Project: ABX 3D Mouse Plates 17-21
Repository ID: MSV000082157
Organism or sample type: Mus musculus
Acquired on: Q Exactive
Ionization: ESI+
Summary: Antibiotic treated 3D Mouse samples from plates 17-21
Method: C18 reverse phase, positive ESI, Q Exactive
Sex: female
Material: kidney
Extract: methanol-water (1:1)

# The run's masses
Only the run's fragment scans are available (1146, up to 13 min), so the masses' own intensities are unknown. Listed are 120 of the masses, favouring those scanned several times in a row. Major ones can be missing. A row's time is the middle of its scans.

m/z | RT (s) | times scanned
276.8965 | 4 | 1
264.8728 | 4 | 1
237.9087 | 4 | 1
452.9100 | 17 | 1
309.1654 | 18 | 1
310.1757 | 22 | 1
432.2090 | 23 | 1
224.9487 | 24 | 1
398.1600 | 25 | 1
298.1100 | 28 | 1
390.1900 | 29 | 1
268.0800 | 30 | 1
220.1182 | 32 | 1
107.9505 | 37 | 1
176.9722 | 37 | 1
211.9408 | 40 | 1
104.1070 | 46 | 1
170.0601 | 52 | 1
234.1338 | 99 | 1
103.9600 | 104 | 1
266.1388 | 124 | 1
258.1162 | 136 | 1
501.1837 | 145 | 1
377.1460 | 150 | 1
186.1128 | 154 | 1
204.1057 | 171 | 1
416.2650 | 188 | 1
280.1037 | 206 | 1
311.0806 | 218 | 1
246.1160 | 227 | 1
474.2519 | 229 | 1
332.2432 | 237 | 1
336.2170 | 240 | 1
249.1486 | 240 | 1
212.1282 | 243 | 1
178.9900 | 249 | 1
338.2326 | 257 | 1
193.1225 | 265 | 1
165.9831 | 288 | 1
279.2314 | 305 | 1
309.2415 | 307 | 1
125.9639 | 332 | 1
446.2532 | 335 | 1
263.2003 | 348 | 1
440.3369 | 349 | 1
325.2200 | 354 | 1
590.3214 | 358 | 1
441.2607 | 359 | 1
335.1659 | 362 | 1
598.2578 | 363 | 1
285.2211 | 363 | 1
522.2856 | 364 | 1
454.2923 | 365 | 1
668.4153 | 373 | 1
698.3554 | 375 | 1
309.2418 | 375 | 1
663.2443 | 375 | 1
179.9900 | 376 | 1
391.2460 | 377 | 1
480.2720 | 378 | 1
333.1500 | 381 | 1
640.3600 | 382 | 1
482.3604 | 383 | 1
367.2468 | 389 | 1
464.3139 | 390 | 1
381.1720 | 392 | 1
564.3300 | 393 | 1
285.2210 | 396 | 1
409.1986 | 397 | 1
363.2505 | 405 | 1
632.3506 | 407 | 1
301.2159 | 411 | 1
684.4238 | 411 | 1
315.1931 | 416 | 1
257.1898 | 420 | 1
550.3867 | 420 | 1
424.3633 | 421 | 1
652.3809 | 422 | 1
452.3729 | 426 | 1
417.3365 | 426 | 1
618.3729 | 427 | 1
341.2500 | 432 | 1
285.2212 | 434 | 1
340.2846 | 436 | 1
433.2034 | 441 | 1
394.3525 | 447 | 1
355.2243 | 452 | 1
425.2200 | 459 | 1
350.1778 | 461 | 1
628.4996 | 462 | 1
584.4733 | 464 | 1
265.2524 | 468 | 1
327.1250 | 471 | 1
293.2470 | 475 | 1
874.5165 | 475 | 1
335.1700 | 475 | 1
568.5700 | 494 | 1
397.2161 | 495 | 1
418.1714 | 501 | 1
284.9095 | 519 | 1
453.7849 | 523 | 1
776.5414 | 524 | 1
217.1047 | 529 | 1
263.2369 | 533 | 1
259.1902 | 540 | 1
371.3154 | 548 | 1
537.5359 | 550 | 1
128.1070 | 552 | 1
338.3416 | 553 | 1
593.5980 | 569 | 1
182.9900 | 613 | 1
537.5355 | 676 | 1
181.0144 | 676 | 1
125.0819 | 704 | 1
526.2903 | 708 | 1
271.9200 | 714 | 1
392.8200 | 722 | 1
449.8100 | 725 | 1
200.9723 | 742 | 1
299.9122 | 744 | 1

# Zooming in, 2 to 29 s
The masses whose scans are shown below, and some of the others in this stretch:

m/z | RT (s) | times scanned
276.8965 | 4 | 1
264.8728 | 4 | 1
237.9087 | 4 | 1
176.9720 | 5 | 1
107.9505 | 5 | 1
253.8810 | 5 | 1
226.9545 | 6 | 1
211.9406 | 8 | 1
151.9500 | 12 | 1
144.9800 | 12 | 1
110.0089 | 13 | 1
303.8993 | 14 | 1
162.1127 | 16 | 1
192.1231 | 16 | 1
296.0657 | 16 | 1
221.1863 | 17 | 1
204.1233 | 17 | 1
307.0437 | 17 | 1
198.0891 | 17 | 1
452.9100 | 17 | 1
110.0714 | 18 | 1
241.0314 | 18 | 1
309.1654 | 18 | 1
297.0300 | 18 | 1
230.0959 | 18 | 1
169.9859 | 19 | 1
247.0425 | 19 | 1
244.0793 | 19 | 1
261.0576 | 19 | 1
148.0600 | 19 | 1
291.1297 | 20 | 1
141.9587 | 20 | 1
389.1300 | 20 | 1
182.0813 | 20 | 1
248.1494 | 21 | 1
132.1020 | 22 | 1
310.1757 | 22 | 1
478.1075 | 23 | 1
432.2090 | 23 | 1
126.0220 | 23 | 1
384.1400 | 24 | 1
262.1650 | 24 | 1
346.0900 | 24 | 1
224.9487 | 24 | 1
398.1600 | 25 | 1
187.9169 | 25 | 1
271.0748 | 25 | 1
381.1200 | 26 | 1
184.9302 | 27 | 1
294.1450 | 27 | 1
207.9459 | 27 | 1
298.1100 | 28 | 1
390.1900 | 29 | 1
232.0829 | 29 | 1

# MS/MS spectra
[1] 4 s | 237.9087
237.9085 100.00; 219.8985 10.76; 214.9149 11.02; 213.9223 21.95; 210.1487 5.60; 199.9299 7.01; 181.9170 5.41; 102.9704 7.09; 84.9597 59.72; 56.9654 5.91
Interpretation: Reads as inorganic or metal-containing ion.

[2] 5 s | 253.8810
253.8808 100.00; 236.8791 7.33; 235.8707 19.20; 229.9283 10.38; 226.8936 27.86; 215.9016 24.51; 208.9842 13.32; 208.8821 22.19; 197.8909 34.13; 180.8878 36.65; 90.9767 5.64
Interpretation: Reads as inorganic or metal-containing ion.

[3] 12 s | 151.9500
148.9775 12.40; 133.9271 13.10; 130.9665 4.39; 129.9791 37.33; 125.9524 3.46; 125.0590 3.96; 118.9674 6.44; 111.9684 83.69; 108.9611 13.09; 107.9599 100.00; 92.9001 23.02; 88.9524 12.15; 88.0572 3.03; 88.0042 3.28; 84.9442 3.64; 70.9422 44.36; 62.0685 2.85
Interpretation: Reads as inorganic or metal-containing ion.

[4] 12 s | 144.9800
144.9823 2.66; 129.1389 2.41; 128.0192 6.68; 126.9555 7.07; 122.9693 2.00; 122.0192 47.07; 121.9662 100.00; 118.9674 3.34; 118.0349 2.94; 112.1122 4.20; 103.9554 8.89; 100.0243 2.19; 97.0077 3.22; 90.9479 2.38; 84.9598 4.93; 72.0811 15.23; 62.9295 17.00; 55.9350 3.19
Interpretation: Reads as inorganic or metal-containing ion.

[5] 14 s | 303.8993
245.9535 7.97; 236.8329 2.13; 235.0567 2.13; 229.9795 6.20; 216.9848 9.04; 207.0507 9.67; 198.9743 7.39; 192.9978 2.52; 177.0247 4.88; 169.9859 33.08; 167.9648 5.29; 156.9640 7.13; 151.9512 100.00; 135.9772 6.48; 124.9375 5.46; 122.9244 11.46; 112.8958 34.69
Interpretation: Reads as inorganic or metal-containing ion.

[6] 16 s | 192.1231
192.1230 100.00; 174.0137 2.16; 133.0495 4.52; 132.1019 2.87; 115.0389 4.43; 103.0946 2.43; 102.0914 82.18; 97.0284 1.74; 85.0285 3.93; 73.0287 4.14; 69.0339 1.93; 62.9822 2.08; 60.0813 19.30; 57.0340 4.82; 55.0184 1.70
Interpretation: The ion is C8H18NO4+.
Structure candidates for C8H18NO4 [M]+, most likely first: C[N+](C)(C)CC(O)C(O)C(O)C=O (in silico) 10%; C[N+](C)(C)CC1OC(O)C(O)C1O (in silico) 5%; none of these 85%
Assigned peaks: 192.1230 C8H18NO4+ precursor; 133.0495 C5H9O4+ loss of C3H9N; 115.0389 C5H7O3+; 102.0914 C5H12NO+ loss of C3H6O3; 85.0285 C4H5O2+; 73.0287 C3H5O2+; 60.0813 C3H10N+; 57.0340 C3H5O+

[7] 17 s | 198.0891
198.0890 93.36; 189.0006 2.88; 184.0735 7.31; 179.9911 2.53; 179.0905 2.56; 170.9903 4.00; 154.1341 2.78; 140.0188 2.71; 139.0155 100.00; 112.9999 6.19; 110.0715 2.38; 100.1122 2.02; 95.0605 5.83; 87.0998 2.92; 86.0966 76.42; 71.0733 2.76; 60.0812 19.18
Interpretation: The ion is C6H17NO4P+.
Assigned peaks: 198.0890 C6H17NO4P+ precursor; 184.0735 C5H15NO4P+ loss of CH2; 139.0155 C3H8O4P+ loss of C3H9N; 112.9999 CH6O4P+ loss of C5H11N; 86.0966 C5H12N+; 60.0812 C3H10N+

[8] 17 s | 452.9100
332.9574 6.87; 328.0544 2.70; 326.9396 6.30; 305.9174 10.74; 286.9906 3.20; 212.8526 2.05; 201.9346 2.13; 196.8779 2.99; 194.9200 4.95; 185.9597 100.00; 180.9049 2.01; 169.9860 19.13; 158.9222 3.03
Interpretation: Reads as inorganic or metal-containing ion.

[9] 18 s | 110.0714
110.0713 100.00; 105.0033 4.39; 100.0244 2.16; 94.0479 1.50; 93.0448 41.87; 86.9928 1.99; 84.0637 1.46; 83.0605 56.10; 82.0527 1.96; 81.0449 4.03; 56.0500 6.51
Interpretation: The ion is C5H8N3+.
Assigned peaks: 110.0713 C5H8N3+ precursor; 93.0448 C5H5N2+ loss of NH3; 83.0605 C4H7N2+ loss of HCN; 81.0449 C4H5N2+ loss of CH3N; 56.0500 C3H6N+ loss of C2H2N2

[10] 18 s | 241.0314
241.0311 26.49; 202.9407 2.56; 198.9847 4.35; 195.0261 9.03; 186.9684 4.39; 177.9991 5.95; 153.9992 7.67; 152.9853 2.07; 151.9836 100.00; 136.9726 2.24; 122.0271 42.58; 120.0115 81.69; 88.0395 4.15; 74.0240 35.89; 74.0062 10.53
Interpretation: C6H12N2O4S2, seen as [M+H]+. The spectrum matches Cystine, NC(CSSCC(N)C(=O)O)C(=O)O (MSI level 2). Compound class: Organic acids and derivatives > Carboxylic acids and derivatives.
Assigned peaks: 241.0311 C6H13N2O4S2+ precursor; 195.0261 C5H11N2O2S2+ loss of CH2O2; 177.9991 C5H8NO2S2+ loss of CH5NO2; 153.9992 C3H8NO2S2+ loss of C3H5NO2; 151.9836 C3H6NO2S2+ loss of C3H7NO2; 136.9726 C3H5O2S2+; 122.0271 C3H8NO2S+; 120.0115 C3H6NO2S+; 88.0395 C3H6NO2+; 74.0240 C2H4NO2+; 74.0062 C2H4NS+

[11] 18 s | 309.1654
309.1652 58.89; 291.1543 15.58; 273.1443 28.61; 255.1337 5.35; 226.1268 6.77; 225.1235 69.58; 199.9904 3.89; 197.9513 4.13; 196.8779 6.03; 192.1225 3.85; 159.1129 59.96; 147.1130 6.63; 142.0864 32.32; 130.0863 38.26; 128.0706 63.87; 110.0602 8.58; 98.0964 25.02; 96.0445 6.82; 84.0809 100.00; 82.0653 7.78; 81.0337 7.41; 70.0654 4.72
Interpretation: Level 3: C12H24N2O7 | [M+H]+ | fructosyl-lysine or isomer | NC(CCCCNCC(=O)C(O)C(O)C(O)CO)C(=O)O. (Organic acids and derivatives / Carboxylic acids and derivatives).
Assigned peaks: 309.1652 C12H25N2O7+ precursor; 291.1543 C12H23N2O6+ loss of H2O; 273.1443 C12H21N2O5+ loss of 2 H2O; 255.1337 C12H19N2O4+ loss of 3 H2O; 225.1235 C11H17N2O3+; 159.1129 C7H15N2O2+; 147.1130 C6H15N2O2+; 130.0863 C6H12NO2+; 128.0706 C6H10NO2+; 110.0602 C6H8NO+; 98.0964 C6H12N+; 96.0445 C5H6NO+; 84.0809 C5H10N+; 82.0653 C5H8N+; 81.0337 C5H5O+

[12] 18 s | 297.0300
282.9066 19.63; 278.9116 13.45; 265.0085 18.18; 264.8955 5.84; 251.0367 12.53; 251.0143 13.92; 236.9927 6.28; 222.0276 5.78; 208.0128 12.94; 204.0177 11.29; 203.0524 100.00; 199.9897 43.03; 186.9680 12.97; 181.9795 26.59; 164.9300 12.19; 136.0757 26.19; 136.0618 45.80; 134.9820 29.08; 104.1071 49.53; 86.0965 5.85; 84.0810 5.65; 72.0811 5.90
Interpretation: Fragments with one fitting formula: 86.0965 C5H12N+, 84.0810 C5H10N+, 72.0811 C4H10N+. No formula scored well. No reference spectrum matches.

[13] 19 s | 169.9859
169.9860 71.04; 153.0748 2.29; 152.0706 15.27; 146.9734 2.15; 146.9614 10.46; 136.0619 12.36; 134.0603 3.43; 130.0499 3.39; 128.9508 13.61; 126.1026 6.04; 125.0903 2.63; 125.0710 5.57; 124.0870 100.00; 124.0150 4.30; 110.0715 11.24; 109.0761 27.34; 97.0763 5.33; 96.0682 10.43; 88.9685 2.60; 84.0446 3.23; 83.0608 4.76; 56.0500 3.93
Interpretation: Reads as inorganic or metal-containing ion. A better scan would help confirm this.

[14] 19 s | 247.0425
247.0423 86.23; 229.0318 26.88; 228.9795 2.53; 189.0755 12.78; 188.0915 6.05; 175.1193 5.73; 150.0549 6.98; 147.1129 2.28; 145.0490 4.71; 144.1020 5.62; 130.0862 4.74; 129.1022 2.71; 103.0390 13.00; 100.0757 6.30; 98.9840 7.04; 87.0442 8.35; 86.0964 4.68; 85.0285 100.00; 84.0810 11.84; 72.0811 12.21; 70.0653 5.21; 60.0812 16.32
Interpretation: Precursor loses H2O to 229.0318. Fragments with one fitting formula: 103.0390 C4H7O3+, 87.0442 C4H7O2+, 85.0285 C4H5O2+. Tentative formulas, best first: C5H15N2O5S2+, score 0.17. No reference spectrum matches.

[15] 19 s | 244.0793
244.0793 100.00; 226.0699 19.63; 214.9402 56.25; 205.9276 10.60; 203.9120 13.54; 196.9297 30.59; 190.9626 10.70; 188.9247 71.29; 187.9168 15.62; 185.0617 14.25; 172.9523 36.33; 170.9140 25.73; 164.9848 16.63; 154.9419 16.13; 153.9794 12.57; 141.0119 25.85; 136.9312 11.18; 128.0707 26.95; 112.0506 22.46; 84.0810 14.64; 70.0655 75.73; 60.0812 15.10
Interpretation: Ion formula probably C8H15NNaO6+. A better scan would help confirm this. Some main peaks are unassigned, so the spectrum may be mixed.

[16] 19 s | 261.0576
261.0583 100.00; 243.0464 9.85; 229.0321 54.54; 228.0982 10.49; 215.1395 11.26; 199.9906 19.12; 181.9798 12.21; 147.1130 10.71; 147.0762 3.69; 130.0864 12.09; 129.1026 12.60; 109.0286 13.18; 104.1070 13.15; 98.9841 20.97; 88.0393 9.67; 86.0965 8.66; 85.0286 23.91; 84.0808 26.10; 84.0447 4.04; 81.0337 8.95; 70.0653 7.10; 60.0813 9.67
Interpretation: Precursor loses H2O to 243.0464, CH4O to 229.0321. Fragments with one fitting formula: 109.0286 C6H5O2+, 88.0393 C3H6NO2+, 85.0286 C4H5O2+, 81.0337 C5H5O+, 70.0653 C4H8N+, 60.0813 C3H10N+. No formula scored well. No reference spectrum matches.

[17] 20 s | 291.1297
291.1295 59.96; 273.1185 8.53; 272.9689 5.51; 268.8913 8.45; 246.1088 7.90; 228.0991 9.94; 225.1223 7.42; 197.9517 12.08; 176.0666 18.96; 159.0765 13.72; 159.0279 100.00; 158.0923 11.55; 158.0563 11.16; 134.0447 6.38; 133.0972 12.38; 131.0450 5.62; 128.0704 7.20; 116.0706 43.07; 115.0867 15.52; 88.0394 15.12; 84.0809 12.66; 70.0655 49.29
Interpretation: Likely Argininosuccinic acid, N=C(NCCCC(N)C(=O)O)NC(CC(=O)O)C(=O)O (C10H18N4O6, [M+H]+). Likely class: Carboxylic acids and derivatives.
Structure candidates for C10H18N4O6 [M+H]+, most likely first: Argininosuccinic acid, N=C(NCCCC(N)C(=O)O)NC(CC(=O)O)C(=O)O 86%; none of these 14%
Assigned peaks: 291.1295 C10H19N4O6+ precursor; 273.1185 C10H17N4O5+ loss of H2O; 246.1088 C9H16N3O5+ loss of CH3NO; 176.0666 C5H10N3O4+ from *NC(=N)NC(CC(=O)O)C(=O)O; 159.0765 C6H11N2O3+; 158.0923 C6H12N3O2+ from *C(=N)NCCCC(N)C(=O)O; 158.0563 C5H8N3O3+; 134.0447 C4H8NO4+ from *NC(CC(=O)O)C(=O)O; 133.0972 C5H13N2O2+ from *NCCCC(N)C(=O)O; 131.0450 C4H7N2O3+; 128.0704 C6H10NO2+; 116.0706 C5H10NO2+ from *CCCC(N)C(=O)O; 115.0867 C5H11N2O+; 88.0394 C3H6NO2+; 84.0809 C5H10N+; 70.0655 C4H8N+

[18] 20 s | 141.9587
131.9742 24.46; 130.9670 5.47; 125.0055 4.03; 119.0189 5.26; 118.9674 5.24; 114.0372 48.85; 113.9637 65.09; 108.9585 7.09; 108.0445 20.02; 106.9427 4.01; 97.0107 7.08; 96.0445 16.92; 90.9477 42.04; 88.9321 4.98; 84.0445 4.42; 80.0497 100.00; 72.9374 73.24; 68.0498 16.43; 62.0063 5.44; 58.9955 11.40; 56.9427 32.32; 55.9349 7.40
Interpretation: Reads as inorganic or metal-containing ion. A better scan would help confirm this.

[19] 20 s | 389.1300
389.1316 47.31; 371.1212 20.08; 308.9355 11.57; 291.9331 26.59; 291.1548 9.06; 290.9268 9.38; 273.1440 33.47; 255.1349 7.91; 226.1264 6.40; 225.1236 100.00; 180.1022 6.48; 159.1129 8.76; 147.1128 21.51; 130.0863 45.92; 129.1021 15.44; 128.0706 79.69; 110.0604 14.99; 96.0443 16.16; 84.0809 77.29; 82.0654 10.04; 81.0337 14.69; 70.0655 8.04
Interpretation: Likely formula C12H25N2O10P ([M+H]+, ion C12H26N2O10P+).
Assigned peaks: 389.1316 C12H26N2O10P+ precursor; 371.1212 C12H24N2O9P+ loss of H2O; 291.1548 C12H23N2O6+ loss of H3PO4; 255.1349 C10H24O5P+; 225.1236 C11H17N2O3+; 180.1022 C10H14NO2+; 159.1129 C7H15N2O2+; 147.1128 C6H15N2O2+; 130.0863 C6H12NO2+; 129.1021 C6H13N2O+; 128.0706 C6H10NO2+; 110.0604 C6H8NO+; 96.0443 C5H6NO+; 84.0809 C5H10N+; 82.0654 C5H8N+; 81.0337 C5H5O+; 70.0655 C4H8N+

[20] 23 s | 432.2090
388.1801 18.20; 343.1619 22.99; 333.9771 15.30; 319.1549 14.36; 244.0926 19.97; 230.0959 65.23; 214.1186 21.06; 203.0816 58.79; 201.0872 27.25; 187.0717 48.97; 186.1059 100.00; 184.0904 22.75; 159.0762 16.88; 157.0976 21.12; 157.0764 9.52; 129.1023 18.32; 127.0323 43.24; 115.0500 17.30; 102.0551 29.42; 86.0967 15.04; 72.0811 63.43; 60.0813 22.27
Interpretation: Likely formula C17H29N5O8 ([M+H]+, ion C17H30N5O8+). A better scan would help confirm this.
Structure candidates for C17H29N5O8 [M+H]+, most likely first: CC(NC(=O)C(CCC(=O)O)NC(=O)CNC(=O)CNC(=O)C(N)C(C)C)C(=O)O (in silico) 11%; none of these 89%
Assigned peaks: 343.1619 C14H23N4O6+ loss of C3H7NO2; 244.0926 C9H14N3O5+; 214.1186 C9H16N3O3+; 203.0816 C11H11N2O2+; 201.0872 C8H13N2O4+; 187.0717 C7H11N2O4+; 159.0762 C6H11N2O3+; 157.0976 C7H13N2O2+; 157.0764 C10H9N2+; 129.1023 C6H13N2O+; 115.0500 C4H7N2O2+; 102.0551 C4H8NO2+; 86.0967 C5H12N+; 72.0811 C4H10N+; 60.0813 C3H10N+

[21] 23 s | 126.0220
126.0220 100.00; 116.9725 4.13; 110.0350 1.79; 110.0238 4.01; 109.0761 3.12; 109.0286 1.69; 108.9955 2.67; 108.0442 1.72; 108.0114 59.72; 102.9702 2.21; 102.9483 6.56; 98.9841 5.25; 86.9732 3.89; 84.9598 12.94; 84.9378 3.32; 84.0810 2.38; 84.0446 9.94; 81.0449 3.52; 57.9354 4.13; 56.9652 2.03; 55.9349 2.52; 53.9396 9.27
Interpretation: Taurine, NCCS(=O)(=O)O; C2H7NO3S, [M+H]+. No standard was run. Likely class: Organic sulfonic acids and derivatives.
Structure candidates for C2H7NO3S [M+H]+, most likely first: Taurine, NCCS(=O)(=O)O 93%; none of these 7%
Assigned peaks: 126.0220 C2H8NO3S+ precursor; 108.9955 C2H5O3S+ loss of NH3; 108.0114 C2H6NO2S+ loss of H2O

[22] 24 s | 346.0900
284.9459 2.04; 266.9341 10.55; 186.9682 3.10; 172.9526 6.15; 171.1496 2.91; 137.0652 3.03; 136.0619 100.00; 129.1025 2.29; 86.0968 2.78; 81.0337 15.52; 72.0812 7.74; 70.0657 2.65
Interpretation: Tentatively COP(=O)(O)OCC1OC(n2cnc3c(N)ncnc32)CC1O or a related isomer (C11H16N5O6P, [M+H]+). Likely class: Purine nucleotides.
Structure candidates for C11H16N5O6P [M+H]+, most likely first: COP(=O)(O)OCC1OC(n2cnc3c(N)ncnc32)CC1O 13%; COC1CC(n2cnc3c(N)ncnc32)OC1COP(=O)(O)O 13%; none of these 74%
Assigned peaks: 136.0619 C5H6N5+; 81.0337 C5H5O+; 72.0812 C4H10N+

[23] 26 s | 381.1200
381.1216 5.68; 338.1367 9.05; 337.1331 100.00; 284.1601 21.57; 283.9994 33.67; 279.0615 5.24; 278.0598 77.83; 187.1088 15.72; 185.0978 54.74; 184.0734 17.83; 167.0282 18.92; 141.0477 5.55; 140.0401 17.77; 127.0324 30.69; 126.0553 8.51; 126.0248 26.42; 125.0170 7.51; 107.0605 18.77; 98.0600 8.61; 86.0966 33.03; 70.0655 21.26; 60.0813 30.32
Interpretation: Fragments with one fitting formula: 126.0553 C6H8NO2+, 107.0605 C6H7N2+, 98.0600 C5H8NO+, 86.0966 C5H12N+, 70.0655 C4H8N+, 60.0813 C3H10N+. No formula scored well. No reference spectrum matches.

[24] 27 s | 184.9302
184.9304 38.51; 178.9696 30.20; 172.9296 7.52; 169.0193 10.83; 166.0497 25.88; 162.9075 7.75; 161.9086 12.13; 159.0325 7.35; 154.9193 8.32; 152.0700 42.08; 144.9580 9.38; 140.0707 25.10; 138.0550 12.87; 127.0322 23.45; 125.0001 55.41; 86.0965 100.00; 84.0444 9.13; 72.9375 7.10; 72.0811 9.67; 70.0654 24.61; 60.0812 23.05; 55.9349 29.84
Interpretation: No formula scored well. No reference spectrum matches.

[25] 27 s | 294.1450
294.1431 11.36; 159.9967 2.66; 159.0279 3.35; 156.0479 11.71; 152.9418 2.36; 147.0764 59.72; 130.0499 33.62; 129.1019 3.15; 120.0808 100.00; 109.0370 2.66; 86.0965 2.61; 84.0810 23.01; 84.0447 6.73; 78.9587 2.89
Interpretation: [M+H]+ of C14H19N3O4. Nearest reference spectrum Phe-Gln, NC(=O)CCC(NC(=O)C(N)Cc1ccccc1)C(=O)O; the fit is partial, so an isomer is as likely. Compound class: Organic acids and derivatives / Carboxylic acids and derivatives.
Assigned peaks: 294.1431 C14H20N3O4+ precursor; 147.0764 C5H11N2O3+; 130.0499 C5H8NO3+; 129.1019 C6H13N2O+; 120.0808 C8H10N+; 86.0965 C5H12N+; 84.0810 C5H10N+; 84.0447 C4H6NO+

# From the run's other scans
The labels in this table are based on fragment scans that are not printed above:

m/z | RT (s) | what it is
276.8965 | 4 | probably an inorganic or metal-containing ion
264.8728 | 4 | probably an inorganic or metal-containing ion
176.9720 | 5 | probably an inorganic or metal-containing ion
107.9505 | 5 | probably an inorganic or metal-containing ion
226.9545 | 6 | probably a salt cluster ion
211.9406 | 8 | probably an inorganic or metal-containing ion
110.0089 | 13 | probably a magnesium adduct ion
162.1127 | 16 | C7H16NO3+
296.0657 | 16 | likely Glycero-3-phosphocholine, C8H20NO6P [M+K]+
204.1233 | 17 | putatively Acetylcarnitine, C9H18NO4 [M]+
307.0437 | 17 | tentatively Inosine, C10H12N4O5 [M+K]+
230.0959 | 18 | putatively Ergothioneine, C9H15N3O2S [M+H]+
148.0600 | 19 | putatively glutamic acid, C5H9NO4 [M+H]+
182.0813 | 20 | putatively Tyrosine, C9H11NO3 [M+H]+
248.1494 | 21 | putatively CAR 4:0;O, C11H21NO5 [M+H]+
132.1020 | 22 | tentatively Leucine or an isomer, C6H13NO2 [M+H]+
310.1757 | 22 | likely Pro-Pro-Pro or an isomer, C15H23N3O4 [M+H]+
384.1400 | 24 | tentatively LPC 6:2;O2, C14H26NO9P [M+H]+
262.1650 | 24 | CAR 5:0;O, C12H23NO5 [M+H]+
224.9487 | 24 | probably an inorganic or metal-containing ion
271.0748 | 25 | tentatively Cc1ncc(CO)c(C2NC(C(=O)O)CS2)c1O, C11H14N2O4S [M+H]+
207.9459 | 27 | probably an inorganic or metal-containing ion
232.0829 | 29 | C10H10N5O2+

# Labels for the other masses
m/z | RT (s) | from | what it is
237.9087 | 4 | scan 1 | probably an inorganic or metal-containing ion
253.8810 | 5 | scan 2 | probably an inorganic or metal-containing ion
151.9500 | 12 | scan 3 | probably an inorganic or metal-containing ion
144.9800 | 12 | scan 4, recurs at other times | probably an inorganic or metal-containing ion (perhaps background, or a peak's tail)
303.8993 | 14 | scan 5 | probably an inorganic or metal-containing ion
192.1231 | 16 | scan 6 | C8H18NO4+
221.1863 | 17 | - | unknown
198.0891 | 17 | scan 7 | C6H17NO4P+
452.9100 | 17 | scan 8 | probably an inorganic or metal-containing ion
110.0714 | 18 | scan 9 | C5H8N3+
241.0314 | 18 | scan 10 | putatively Cystine, C6H12N2O4S2 [M+H]+
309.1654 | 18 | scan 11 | tentatively fructosyl-lysine or an isomer, C12H24N2O7 [M+H]+
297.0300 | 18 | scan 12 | unknown
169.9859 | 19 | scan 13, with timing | probably [M+2Na-H]+ of the molecule that gives 126.0220 (Taurine)
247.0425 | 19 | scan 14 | unknown
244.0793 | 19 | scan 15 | tentatively C8H15NNaO6+ (the spectrum may be mixed)
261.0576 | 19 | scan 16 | unknown
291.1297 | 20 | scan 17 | likely Argininosuccinic acid, C10H18N4O6 [M+H]+
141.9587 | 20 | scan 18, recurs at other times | probably an inorganic or metal-containing ion (perhaps background, or a peak's tail)
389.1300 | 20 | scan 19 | probably C12H25N2O10P [M+H]+
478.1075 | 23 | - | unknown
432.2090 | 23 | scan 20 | probably C17H29N5O8 [M+H]+
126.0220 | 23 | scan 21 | Taurine, C2H7NO3S [M+H]+
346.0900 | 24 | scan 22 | tentatively COP(=O)(O)OCC1OC(n2cnc3c(N)ncnc32)CC1O or an isomer, C11H16N5O6P [M+H]+
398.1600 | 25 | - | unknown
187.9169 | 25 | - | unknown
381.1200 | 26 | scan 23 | unknown
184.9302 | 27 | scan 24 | unknown
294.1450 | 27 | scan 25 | tentatively Phe-Gln or an isomer, C14H19N3O4 [M+H]+
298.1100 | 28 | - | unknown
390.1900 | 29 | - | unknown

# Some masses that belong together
- At 23 s, 2 masses probably come from one molecule, Taurine (C2H7NO3S): 126.0220 [M+H]+ and 169.9859 [M+2Na-H]+.